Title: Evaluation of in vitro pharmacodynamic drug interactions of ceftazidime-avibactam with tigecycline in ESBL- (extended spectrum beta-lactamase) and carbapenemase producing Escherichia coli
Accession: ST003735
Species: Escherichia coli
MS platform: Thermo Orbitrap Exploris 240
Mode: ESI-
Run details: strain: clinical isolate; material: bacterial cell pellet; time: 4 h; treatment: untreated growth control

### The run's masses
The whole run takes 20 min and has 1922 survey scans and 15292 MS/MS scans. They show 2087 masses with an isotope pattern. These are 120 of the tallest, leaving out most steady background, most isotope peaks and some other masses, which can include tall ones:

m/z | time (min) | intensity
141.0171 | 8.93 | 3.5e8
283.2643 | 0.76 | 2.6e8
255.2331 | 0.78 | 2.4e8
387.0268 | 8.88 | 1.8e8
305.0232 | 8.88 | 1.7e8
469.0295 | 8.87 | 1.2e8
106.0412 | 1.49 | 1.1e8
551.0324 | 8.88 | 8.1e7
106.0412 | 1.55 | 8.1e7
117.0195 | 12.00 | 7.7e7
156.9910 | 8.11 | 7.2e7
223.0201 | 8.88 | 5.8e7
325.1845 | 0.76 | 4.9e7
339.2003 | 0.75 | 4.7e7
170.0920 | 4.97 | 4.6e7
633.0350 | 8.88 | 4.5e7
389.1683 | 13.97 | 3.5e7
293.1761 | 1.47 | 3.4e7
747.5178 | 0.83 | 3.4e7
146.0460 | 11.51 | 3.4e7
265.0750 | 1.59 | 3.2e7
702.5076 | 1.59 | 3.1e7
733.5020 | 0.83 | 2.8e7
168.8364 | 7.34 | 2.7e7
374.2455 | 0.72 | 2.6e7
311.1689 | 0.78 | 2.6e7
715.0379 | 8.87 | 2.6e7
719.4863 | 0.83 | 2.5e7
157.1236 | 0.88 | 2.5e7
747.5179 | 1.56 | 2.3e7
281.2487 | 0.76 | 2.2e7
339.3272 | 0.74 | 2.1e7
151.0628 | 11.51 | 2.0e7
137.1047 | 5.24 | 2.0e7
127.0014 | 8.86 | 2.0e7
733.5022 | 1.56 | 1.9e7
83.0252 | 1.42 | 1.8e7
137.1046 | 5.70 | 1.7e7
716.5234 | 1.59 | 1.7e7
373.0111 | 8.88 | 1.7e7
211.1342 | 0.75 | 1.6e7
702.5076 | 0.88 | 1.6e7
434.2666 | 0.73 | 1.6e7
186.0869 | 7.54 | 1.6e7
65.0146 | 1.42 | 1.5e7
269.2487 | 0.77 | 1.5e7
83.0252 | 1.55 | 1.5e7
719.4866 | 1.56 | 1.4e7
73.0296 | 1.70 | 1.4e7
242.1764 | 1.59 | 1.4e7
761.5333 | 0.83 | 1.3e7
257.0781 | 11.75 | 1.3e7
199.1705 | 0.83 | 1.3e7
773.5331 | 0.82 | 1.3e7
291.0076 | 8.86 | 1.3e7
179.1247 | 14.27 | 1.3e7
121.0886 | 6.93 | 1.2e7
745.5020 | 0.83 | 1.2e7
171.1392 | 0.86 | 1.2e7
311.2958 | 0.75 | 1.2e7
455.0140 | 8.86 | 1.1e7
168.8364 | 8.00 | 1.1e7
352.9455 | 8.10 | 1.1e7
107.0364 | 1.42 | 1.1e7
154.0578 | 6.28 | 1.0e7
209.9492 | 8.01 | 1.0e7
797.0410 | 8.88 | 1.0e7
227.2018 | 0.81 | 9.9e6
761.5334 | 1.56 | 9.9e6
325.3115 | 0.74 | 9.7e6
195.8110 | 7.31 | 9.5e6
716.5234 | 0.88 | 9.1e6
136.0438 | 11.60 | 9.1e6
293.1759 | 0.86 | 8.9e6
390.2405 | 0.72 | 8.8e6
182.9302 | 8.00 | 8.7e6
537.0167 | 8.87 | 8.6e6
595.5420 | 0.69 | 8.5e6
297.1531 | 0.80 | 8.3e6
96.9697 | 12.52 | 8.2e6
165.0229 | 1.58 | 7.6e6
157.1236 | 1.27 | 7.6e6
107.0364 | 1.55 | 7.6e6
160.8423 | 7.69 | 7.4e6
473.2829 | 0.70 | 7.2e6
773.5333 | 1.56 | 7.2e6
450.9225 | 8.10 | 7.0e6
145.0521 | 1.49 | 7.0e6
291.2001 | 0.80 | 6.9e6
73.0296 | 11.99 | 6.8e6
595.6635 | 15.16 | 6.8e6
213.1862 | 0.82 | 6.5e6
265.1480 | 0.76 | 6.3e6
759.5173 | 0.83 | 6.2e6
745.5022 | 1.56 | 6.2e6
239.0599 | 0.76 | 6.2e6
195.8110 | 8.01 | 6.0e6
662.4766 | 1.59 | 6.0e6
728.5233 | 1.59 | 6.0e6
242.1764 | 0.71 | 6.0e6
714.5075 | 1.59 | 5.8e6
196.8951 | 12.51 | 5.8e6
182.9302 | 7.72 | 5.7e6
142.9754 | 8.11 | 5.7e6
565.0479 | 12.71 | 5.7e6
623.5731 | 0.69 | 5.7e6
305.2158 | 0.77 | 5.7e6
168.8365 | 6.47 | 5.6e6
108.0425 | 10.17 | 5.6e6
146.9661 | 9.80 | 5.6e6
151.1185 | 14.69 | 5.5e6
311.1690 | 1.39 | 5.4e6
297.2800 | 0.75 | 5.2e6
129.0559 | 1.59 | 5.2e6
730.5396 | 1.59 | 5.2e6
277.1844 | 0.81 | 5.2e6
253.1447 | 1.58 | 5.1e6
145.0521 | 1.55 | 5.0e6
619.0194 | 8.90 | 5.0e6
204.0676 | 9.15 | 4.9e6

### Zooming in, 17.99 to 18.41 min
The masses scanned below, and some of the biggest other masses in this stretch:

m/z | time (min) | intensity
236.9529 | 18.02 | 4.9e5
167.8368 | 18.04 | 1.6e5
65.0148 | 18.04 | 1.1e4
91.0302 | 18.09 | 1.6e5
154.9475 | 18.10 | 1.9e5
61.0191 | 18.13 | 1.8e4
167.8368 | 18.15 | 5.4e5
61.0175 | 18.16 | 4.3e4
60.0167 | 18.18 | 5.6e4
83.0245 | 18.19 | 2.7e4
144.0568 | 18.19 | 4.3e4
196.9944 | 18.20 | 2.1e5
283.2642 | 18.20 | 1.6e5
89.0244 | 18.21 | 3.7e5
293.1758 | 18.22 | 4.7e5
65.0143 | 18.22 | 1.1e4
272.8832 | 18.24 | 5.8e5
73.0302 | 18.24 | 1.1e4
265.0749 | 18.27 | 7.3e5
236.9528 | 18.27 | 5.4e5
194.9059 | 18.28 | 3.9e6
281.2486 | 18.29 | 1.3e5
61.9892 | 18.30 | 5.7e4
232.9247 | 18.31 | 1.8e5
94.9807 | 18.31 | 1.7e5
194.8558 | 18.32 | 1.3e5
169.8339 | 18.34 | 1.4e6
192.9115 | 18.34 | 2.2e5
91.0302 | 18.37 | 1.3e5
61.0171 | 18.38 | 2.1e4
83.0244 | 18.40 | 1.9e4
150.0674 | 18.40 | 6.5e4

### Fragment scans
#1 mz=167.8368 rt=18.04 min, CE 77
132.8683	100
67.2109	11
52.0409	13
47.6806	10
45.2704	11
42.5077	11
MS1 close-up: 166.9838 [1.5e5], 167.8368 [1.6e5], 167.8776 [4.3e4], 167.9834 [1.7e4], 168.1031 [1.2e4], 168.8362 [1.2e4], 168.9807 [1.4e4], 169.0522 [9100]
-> Likely inorganic or metal-containing ion. This scan alone may not settle the call. (p = 0.78)

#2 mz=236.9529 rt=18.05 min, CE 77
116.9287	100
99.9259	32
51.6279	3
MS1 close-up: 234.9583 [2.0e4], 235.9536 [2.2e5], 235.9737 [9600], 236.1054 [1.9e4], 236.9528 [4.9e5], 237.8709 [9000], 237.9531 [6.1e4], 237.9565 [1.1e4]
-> Likely inorganic or metal-containing ion. This scan alone may not settle the call. (p = 0.78)

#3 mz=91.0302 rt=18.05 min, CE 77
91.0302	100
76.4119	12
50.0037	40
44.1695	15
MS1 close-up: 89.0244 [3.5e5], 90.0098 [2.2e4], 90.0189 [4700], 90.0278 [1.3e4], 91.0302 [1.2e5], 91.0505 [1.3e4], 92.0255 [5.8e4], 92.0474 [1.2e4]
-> Ion C5H3N2-, likely [M-H]- of C5H4N2; structure open. This scan alone may not settle the call. (p = 0.91).
Ranked candidates for C5H4N2 [M-H]-:
  Pyrrole-2-carbonitrile, N#Cc1ccc[nH]1, p=34%
  1H-pyrrole-3-carbonitrile, N#Cc1cc[nH]c1, p=7%
  pent-2-enedinitrile, N#CC=CCC#N, p=3%
  not listed, p=56%
Assigned peaks:
  50.0037 C3N- (C2H3N lost)
  91.0302 precursor

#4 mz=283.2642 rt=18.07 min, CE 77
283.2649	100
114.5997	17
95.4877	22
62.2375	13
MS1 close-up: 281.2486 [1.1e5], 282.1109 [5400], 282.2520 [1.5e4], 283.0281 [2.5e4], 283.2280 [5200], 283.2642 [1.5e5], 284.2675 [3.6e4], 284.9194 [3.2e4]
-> Composition C18H35O2-; not identified further. This scan alone may not settle the call.

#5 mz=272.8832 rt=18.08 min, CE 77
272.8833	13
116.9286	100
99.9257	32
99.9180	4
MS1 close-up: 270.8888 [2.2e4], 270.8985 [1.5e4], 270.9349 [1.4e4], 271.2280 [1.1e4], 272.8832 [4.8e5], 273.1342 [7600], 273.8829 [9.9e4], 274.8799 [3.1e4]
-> Likely inorganic or metal-containing ion. This scan alone may not settle the call. (p = 0.78)

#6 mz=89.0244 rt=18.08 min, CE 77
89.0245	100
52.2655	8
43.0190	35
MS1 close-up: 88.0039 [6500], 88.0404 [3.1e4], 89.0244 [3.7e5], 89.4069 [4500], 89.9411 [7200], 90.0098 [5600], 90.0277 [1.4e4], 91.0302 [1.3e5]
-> Composition C3H5O3-; not identified further. This scan alone may not settle the call. (p = 0.98).
Assigned peaks:
  43.0190 C2H3O- (CH2O2 lost)
  89.0245 precursor

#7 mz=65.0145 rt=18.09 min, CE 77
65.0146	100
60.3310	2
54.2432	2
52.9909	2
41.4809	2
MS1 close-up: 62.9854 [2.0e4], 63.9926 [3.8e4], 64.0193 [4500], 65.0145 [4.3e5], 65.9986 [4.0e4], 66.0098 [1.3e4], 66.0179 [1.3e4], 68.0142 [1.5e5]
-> Tentative composition C3HN2-. This scan alone may not settle the call.

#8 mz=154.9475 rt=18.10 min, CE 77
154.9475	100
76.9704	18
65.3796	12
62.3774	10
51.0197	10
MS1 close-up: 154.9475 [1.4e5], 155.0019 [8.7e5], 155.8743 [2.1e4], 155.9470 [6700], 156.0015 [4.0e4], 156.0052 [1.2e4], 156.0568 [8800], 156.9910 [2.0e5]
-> Tentative composition C2H3O4S2-. This scan alone may not settle the call. The spectrum may be mixed.

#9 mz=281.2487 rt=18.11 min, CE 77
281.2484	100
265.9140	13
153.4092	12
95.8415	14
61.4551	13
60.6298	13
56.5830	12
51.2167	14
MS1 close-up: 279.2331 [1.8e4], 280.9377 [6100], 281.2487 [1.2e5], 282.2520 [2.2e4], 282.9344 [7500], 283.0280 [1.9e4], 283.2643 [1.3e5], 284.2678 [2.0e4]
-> Composition C18H33O2-; not identified further. This scan alone may not settle the call.

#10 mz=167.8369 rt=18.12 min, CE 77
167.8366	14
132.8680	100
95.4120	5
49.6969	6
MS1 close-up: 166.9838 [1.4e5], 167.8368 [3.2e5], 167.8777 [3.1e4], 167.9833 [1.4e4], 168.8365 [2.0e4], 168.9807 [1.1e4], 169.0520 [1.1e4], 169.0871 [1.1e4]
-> Likely inorganic or metal-containing ion. This scan alone may not settle the call. (p = 0.78)

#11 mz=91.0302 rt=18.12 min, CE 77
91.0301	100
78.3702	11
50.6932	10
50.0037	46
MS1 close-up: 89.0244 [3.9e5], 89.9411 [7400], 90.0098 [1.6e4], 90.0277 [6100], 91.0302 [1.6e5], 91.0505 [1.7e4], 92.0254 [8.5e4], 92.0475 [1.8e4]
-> Ion C5H3N2-, likely [M-H]- of C5H4N2; structure open. This scan alone may not settle the call. (p = 0.88).
Ranked candidates for C5H4N2 [M-H]-:
  Pyrrole-2-carbonitrile, N#Cc1ccc[nH]1, p=39%
  1H-pyrrole-3-carbonitrile, N#Cc1cc[nH]c1, p=9%
  4-isocyanobuta-1,3-dien-1-imine, [C-]#[N+]C=CC=C=N, p=3%
  not listed, p=49%
Assigned peaks:
  50.0037 C3N- (C2H3N lost)
  91.0301 precursor

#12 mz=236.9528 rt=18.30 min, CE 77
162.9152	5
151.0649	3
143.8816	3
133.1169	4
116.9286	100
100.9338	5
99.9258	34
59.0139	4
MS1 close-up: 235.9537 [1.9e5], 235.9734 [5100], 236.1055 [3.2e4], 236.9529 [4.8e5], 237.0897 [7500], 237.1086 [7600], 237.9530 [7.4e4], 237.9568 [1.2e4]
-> Likely inorganic or metal-containing ion. This scan alone may not settle the call. (p = 0.78)

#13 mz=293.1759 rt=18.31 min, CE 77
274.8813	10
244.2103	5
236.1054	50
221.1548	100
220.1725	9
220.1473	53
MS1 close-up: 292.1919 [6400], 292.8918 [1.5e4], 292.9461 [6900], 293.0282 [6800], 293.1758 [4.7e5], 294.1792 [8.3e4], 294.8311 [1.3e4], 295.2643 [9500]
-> Tentative formulas, best first: C17H25O4- 0.89.

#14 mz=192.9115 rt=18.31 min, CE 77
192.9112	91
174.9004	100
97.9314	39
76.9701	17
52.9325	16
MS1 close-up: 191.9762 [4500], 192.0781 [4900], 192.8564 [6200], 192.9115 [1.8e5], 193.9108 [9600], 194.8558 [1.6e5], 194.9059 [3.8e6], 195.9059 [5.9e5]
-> Likely inorganic or metal-containing ion. This scan alone may not settle the call. (p = 0.78)

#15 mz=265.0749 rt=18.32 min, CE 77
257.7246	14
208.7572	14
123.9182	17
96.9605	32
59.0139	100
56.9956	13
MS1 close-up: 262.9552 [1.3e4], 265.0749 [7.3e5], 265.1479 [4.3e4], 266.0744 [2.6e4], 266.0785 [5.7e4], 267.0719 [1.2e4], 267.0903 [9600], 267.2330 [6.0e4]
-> Composition C10H17O6S-; not identified further. This scan alone may not settle the call. (p = 0.90).
Assigned peaks:
  59.0139 C2H3O2-
  96.9605 HO4S-

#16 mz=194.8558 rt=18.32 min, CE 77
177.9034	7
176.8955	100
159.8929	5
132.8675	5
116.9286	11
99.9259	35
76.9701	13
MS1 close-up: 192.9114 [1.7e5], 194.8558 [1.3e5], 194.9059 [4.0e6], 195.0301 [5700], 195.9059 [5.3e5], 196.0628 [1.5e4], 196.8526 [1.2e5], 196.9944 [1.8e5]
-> Likely inorganic or metal-containing ion. (p = 0.80) The spectrum may be mixed.

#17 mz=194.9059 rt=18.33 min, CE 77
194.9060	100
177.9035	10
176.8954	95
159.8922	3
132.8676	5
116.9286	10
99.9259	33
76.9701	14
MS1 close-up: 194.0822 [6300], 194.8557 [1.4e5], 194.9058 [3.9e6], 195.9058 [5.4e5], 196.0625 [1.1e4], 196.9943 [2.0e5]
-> Likely inorganic or metal-containing ion. (p = 0.80)

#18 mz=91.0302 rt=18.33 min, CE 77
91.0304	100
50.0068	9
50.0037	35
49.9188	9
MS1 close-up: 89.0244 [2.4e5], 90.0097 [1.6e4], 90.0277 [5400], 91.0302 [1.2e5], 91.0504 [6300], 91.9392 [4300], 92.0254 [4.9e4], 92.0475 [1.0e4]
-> Ion C5H3N2-, likely [M-H]- of C5H4N2; structure open. (p = 0.88).
Ranked candidates for C5H4N2 [M-H]-:
  Pyrrole-2-carbonitrile, N#Cc1ccc[nH]1, p=37%
  1H-pyrrole-3-carbonitrile, N#Cc1cc[nH]c1, p=6%
  not listed, p=57%
Assigned peaks:
  50.0037 C3N- (C2H3N lost)
  91.0304 precursor

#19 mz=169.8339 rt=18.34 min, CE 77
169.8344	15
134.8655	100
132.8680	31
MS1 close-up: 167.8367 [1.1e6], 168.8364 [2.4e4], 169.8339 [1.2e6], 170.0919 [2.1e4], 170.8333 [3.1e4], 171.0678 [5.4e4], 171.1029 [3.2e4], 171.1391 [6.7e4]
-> Likely inorganic or metal-containing ion. (p = 0.65)

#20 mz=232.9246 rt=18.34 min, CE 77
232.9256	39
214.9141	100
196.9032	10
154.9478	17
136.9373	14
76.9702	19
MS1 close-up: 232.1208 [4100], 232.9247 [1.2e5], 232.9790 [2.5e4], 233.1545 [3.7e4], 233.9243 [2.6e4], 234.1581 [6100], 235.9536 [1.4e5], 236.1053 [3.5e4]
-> Likely inorganic or metal-containing ion. (p = 0.80)

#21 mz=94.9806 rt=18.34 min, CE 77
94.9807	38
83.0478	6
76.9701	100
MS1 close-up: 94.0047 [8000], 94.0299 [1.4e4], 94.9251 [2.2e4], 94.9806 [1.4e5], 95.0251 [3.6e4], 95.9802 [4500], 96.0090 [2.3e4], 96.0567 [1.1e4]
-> Ion CH3O3S-, likely [M-H]- of CH4O3S; structure open. This scan alone may not settle the call. (p = 0.78).
Ranked candidates for CH4O3S [M-H]-:
  Methanesulfonic acid, CS(=O)(=O)O, p=29%
  C=S(=O)(O)O, p=5%
  hydroxymethanesulfinic acid, O=S(O)CO, p=3%
  not listed, p=63%
Assigned peaks:
  76.9701 CHO2S- (H2O lost)
  94.9807 precursor

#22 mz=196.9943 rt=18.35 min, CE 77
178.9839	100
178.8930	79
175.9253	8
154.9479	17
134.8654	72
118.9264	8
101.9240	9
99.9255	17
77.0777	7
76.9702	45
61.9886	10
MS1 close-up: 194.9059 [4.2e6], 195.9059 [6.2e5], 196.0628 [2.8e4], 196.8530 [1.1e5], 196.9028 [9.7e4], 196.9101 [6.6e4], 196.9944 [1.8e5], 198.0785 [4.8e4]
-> Likely inorganic or metal-containing ion. (p = 0.80) The spectrum may be mixed.

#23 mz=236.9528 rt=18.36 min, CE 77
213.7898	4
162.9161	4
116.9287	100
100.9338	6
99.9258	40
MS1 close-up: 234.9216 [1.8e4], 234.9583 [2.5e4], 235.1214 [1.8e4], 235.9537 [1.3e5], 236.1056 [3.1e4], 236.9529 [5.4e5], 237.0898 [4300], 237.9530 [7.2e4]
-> Likely inorganic or metal-containing ion. This scan alone may not settle the call. (p = 0.78)

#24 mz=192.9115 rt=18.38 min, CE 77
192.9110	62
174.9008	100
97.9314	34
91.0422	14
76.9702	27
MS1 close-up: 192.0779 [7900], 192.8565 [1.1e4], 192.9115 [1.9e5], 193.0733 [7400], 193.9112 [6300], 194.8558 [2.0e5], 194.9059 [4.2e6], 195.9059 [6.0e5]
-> Likely inorganic or metal-containing ion. This scan alone may not settle the call. (p = 0.78)

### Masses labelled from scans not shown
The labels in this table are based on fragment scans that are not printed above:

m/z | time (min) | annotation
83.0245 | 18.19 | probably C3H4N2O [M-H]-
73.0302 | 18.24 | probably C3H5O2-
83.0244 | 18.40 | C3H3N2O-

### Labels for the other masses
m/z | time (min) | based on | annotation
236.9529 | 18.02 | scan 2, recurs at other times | probably an inorganic or metal-containing ion (perhaps background, or a peak's tail)
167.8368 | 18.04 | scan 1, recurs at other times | probably an inorganic or metal-containing ion (perhaps background, or a peak's tail)
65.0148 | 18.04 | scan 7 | tentatively C3HN2-
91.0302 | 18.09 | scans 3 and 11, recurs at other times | probably C5H4N2 [M-H]- (perhaps background, or a peak's tail)
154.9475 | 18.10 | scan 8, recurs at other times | tentatively C2H3O4S2- (the spectrum may be mixed) (perhaps background, or a peak's tail)
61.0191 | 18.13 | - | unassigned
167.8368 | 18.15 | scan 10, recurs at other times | probably an inorganic or metal-containing ion (perhaps background, or a peak's tail)
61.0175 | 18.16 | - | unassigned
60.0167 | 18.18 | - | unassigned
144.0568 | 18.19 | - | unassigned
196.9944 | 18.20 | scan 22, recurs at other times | probably an inorganic or metal-containing ion (perhaps background, or a peak's tail)
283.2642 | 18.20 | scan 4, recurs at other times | probably C18H35O2- (perhaps background, or a peak's tail)
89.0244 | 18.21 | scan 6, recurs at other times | probably C3H5O3- (perhaps background, or a peak's tail)
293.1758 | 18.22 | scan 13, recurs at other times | unassigned (perhaps background, or a peak's tail)
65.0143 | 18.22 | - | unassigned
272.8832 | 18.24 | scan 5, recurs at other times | probably an inorganic or metal-containing ion (perhaps background, or a peak's tail)
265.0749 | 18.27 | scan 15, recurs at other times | probably C10H17O6S- (perhaps background, or a peak's tail)
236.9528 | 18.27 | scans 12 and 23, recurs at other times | probably an inorganic or metal-containing ion (perhaps background, or a peak's tail)
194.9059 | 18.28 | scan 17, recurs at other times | probably an inorganic or metal-containing ion (perhaps background, or a peak's tail)
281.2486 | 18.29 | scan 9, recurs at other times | probably C18H33O2- (perhaps background, or a peak's tail)
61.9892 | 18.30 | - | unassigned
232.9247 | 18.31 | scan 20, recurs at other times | probably an inorganic or metal-containing ion (perhaps background, or a peak's tail)
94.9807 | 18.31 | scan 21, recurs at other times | probably CH4O3S [M-H]- (perhaps background, or a peak's tail)
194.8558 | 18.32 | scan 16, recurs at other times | probably an inorganic or metal-containing ion (perhaps background, or a peak's tail)
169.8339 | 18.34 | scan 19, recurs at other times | probably an inorganic or metal-containing ion (perhaps background, or a peak's tail)
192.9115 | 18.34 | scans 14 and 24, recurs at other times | probably an inorganic or metal-containing ion (perhaps background, or a peak's tail)
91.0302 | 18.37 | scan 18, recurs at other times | probably C5H4N2 [M-H]- (perhaps background, or a peak's tail)
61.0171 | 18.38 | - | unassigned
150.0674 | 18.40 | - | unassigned